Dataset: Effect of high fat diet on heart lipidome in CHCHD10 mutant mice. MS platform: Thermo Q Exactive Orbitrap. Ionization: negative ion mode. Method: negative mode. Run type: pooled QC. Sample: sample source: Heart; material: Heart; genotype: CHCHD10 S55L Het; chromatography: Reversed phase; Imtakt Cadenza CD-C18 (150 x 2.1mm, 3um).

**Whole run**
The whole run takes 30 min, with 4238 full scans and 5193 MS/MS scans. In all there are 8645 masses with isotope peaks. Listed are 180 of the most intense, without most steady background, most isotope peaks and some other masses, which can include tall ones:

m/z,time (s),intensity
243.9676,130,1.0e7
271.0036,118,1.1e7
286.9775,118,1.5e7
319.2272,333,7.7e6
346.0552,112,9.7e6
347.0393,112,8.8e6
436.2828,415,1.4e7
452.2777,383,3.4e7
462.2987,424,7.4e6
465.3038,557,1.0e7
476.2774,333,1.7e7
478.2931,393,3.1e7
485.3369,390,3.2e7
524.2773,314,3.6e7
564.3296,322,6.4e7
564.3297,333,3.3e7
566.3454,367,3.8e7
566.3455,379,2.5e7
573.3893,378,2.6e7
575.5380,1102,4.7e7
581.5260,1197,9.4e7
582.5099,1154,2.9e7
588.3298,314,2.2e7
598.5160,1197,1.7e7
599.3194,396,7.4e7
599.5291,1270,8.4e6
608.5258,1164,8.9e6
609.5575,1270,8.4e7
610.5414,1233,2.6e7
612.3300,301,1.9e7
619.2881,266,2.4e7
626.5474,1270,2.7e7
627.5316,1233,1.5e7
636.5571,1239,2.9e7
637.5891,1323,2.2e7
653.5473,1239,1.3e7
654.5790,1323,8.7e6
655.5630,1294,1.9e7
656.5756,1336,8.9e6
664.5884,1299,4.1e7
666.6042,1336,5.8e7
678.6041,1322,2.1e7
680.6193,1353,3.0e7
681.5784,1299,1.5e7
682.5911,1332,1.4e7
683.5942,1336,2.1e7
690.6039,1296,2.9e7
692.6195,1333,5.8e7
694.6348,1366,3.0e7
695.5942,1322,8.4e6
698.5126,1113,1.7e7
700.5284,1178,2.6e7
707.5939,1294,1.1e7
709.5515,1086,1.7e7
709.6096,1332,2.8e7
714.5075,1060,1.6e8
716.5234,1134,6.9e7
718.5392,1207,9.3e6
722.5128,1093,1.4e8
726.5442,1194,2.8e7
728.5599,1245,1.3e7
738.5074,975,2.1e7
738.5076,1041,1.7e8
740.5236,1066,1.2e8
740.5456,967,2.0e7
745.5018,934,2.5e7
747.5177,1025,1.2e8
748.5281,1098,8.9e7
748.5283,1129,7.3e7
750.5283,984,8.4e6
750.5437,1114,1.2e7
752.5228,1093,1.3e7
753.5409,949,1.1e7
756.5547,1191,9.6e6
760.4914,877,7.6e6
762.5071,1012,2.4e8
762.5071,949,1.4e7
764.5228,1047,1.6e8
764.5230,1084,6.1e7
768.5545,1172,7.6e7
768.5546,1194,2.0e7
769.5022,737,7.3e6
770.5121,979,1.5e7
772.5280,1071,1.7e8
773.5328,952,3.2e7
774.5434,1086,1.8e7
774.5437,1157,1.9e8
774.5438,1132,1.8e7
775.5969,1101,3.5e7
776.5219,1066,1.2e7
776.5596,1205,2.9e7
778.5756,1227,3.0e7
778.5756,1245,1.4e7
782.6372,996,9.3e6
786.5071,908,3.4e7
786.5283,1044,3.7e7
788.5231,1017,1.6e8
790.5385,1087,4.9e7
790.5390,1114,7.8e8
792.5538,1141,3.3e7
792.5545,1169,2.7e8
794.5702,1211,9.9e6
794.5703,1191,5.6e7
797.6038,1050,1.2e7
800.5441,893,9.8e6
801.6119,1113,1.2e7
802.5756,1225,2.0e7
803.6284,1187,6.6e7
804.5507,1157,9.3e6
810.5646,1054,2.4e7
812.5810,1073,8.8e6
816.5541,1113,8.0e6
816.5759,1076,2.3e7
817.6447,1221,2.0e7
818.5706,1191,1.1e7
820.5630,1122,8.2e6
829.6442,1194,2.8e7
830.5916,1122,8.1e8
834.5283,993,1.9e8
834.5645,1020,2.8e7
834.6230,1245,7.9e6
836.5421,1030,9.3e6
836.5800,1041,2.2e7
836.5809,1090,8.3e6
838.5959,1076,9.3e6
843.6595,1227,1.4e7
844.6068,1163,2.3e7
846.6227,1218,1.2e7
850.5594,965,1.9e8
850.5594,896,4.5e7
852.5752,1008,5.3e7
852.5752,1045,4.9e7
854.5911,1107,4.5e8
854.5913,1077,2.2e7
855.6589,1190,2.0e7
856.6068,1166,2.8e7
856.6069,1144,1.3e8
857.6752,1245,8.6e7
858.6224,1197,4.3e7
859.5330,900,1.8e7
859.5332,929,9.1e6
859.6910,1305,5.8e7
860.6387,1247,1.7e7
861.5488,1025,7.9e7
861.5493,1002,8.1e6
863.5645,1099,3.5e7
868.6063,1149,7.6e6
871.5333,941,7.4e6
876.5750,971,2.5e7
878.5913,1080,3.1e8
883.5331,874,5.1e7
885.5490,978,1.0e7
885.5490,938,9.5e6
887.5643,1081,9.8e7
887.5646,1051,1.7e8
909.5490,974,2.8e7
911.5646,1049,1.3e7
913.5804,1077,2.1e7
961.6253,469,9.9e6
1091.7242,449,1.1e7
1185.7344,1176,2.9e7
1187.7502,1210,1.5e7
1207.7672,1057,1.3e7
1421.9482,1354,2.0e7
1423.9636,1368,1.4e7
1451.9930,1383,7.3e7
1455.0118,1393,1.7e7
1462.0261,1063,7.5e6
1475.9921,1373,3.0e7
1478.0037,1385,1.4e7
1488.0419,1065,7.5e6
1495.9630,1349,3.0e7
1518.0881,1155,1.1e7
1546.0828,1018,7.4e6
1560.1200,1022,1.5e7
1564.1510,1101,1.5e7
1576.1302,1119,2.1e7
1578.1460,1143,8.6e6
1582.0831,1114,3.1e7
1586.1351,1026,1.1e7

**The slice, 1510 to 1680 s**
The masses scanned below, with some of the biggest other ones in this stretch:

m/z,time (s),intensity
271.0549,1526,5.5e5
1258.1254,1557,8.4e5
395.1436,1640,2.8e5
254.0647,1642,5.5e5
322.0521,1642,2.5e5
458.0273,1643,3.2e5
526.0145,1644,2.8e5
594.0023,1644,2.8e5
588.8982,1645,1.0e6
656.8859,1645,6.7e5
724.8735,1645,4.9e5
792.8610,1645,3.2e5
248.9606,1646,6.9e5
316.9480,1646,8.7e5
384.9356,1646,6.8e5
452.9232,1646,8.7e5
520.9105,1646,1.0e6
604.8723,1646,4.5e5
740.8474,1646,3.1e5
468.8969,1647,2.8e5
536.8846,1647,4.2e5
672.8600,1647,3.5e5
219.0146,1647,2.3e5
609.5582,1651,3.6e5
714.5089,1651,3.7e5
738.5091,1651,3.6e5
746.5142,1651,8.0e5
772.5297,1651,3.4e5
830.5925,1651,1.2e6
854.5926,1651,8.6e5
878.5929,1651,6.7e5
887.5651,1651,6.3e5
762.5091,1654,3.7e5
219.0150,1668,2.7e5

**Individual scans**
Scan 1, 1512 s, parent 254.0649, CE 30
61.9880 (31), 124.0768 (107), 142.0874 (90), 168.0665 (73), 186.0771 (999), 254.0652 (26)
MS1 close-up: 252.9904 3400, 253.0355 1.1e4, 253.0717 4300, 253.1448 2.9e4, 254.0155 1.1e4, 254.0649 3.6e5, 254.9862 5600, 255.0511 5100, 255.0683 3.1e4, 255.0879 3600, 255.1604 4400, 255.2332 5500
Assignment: Formula: undetermined. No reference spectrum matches.

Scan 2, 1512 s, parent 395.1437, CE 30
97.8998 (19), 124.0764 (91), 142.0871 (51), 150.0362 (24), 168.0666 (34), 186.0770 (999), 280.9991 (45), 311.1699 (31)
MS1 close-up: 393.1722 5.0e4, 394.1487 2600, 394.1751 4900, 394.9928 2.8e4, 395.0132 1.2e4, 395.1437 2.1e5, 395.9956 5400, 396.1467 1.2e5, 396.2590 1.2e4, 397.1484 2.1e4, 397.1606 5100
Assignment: Formula: undetermined. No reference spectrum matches.

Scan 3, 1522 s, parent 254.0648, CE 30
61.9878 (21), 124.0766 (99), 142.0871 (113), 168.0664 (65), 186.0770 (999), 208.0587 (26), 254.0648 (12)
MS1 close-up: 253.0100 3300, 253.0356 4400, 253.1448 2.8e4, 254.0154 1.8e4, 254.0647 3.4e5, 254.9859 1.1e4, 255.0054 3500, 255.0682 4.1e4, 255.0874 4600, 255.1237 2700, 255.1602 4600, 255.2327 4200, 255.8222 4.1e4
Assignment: Formula: undetermined. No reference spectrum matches.

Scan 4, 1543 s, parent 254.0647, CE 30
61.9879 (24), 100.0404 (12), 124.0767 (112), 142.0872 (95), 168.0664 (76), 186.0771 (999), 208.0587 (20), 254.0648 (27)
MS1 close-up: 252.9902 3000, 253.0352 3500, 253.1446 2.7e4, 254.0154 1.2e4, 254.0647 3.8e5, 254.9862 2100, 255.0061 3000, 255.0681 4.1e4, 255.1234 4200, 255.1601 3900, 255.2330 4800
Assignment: Formula: undetermined. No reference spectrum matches.

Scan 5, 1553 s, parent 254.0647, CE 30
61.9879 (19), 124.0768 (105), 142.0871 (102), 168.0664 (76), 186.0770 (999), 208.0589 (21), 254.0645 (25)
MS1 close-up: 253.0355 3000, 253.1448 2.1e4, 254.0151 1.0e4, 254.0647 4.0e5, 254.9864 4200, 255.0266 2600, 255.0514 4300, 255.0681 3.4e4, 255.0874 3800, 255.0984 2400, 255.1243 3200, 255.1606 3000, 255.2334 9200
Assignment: Formula: undetermined. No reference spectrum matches.

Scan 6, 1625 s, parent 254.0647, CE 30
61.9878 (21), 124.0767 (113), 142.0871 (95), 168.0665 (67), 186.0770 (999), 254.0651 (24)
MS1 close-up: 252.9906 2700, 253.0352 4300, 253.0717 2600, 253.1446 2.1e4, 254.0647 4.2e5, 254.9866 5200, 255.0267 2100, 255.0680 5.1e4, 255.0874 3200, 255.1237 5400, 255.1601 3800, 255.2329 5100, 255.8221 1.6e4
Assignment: Formula: undetermined. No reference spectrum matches.

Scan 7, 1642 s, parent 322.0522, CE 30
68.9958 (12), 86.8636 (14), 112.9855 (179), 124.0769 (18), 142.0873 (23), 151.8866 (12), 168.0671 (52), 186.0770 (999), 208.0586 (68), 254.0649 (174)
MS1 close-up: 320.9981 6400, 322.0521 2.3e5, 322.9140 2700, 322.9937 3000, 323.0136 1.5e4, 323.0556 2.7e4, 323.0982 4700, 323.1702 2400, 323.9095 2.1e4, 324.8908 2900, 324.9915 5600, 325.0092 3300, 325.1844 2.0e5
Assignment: Tentative formulas, best first: C9H12N3O10- 0.39. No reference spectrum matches.

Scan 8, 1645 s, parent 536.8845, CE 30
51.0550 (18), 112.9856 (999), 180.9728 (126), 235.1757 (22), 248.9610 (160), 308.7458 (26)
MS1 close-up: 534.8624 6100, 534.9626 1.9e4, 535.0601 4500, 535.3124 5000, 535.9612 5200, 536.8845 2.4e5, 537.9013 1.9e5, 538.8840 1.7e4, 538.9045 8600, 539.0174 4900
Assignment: Likely inorganic or metal-containing ion.

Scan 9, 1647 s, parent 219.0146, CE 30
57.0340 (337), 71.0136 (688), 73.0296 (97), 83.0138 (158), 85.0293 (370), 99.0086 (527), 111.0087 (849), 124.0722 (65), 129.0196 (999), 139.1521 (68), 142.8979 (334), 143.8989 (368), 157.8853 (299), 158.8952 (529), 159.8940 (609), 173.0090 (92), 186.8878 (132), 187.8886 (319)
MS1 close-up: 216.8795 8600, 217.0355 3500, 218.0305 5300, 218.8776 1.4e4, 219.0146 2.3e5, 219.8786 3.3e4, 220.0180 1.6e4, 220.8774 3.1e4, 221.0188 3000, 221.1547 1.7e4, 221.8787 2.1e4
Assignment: The ion is C7H7O8-.
Peak formulas, by exact mass: 57.0340 C3H5O-; 71.0136 C3H3O2-; 73.0296 C3H5O2-; 83.0138 C4H3O2-; 85.0293 C4H5O2-; 99.0086 C4H3O3-; 111.0087 C5H3O3-; 129.0196 C5H5O4- (loss of C2H2O4); 173.0090 C6H5O6- (loss of CH2O2)

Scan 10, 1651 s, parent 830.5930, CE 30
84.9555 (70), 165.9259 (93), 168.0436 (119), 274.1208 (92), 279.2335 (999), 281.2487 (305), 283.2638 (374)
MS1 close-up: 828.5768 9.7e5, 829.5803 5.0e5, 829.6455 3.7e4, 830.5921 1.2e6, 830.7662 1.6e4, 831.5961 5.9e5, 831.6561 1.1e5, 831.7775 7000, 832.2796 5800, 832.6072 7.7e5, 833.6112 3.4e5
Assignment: Likely formula C44H84NO8P ([M+HCOO]-, ion C45H85NO10P-).
Peak formulas, by exact mass: 168.0436 C4H11NO4P-; 274.1208 C12H21NO4P-; 279.2335 C18H31O2-; 281.2487 C18H33O2-; 283.2638 C18H35O2-

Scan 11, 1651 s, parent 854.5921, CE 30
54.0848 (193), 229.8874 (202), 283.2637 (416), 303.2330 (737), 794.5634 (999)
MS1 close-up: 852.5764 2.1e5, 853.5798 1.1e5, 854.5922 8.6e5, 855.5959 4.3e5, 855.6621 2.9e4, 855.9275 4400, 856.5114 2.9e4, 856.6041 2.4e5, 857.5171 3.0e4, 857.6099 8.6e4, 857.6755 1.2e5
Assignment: The ion is C47H85NO10P-.

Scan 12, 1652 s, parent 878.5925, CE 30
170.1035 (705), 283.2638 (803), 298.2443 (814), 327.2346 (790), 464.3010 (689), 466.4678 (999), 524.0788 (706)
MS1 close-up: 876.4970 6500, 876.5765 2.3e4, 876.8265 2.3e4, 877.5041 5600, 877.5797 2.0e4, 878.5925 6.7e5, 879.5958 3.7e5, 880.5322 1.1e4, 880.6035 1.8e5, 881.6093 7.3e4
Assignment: Tentatively the lipid PC 40:6 (C48H84NO8P, [M+HCOO]-).

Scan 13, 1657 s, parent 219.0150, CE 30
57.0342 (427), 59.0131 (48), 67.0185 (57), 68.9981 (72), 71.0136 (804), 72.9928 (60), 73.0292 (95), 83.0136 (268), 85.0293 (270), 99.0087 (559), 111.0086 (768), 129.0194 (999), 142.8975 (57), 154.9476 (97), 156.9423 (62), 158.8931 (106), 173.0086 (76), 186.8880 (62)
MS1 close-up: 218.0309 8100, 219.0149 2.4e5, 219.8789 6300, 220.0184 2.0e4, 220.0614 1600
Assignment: The ion is C7H7O8-.
Peak formulas, by exact mass: 57.0342 C3H5O-; 59.0131 C2H3O2-; 67.0185 C4H3O-; 68.9981 C3HO2-; 71.0136 C3H3O2-; 72.9928 C2HO3-; 73.0292 C3H5O2-; 83.0136 C4H3O2-; 85.0293 C4H5O2-; 99.0087 C4H3O3-; 111.0086 C5H3O3-; 129.0194 C5H5O4- (loss of C2H2O4); 173.0086 C6H5O6- (loss of CH2O2)

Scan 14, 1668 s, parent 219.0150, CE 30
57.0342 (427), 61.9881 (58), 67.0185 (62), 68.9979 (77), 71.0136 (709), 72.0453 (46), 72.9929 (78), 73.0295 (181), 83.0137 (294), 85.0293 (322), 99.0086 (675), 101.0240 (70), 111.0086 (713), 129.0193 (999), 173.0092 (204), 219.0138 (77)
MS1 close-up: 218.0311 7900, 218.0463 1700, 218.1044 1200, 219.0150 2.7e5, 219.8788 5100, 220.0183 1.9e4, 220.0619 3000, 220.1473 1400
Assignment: The ion is C7H7O8-.
Peak formulas, by exact mass: 57.0342 C3H5O-; 67.0185 C4H3O-; 68.9979 C3HO2-; 71.0136 C3H3O2-; 72.9929 C2HO3-; 73.0295 C3H5O2-; 83.0137 C4H3O2-; 85.0293 C4H5O2-; 99.0086 C4H3O3-; 101.0240 C4H5O3-; 111.0086 C5H3O3-; 129.0193 C5H5O4- (loss of C2H2O4); 173.0092 C6H5O6- (loss of CH2O2); 219.0138 C7H7O8- precursor

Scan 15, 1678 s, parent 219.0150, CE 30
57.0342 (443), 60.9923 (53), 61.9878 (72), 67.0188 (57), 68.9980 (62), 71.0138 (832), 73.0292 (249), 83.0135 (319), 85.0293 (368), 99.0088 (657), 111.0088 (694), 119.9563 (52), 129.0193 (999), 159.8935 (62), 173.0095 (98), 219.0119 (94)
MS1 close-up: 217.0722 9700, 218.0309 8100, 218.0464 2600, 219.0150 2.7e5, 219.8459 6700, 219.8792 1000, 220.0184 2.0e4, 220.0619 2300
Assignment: The ion is C7H7O8-.
Peak formulas, by exact mass: 57.0342 C3H5O-; 60.9923 CHO3-; 67.0188 C4H3O-; 68.9980 C3HO2-; 71.0138 C3H3O2-; 73.0292 C3H5O2-; 83.0135 C4H3O2-; 85.0293 C4H5O2-; 99.0088 C4H3O3-; 111.0088 C5H3O3-; 129.0193 C5H5O4- (loss of C2H2O4); 173.0095 C6H5O6- (loss of CH2O2); 219.0119 C7H7O8- precursor

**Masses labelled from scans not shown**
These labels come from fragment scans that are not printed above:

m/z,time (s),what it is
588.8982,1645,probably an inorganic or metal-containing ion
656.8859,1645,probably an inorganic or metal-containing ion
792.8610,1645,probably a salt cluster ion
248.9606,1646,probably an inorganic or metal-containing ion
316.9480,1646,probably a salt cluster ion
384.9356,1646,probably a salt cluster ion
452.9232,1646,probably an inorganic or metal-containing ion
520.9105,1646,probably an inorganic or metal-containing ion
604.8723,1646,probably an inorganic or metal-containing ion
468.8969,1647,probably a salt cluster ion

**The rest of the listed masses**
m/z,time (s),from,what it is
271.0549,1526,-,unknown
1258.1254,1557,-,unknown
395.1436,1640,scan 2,unknown
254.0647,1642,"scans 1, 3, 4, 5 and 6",unknown
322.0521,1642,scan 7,unknown
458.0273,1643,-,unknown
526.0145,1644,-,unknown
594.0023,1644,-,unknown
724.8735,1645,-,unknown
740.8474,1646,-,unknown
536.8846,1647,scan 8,probably an inorganic or metal-containing ion
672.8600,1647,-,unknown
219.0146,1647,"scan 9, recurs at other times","C7H7O8- (perhaps background, or a peak's tail)"
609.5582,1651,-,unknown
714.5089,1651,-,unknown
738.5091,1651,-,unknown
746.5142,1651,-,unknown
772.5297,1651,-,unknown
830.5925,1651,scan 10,probably C44H84NO8P [M+HCOO]-
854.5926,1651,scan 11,probably C47H85NO10P-
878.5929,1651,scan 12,"tentatively PC 40:6, C48H84NO8P [M+HCOO]-"
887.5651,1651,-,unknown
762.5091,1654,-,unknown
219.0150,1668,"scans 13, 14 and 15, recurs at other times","C7H7O8- (perhaps background, or a peak's tail)"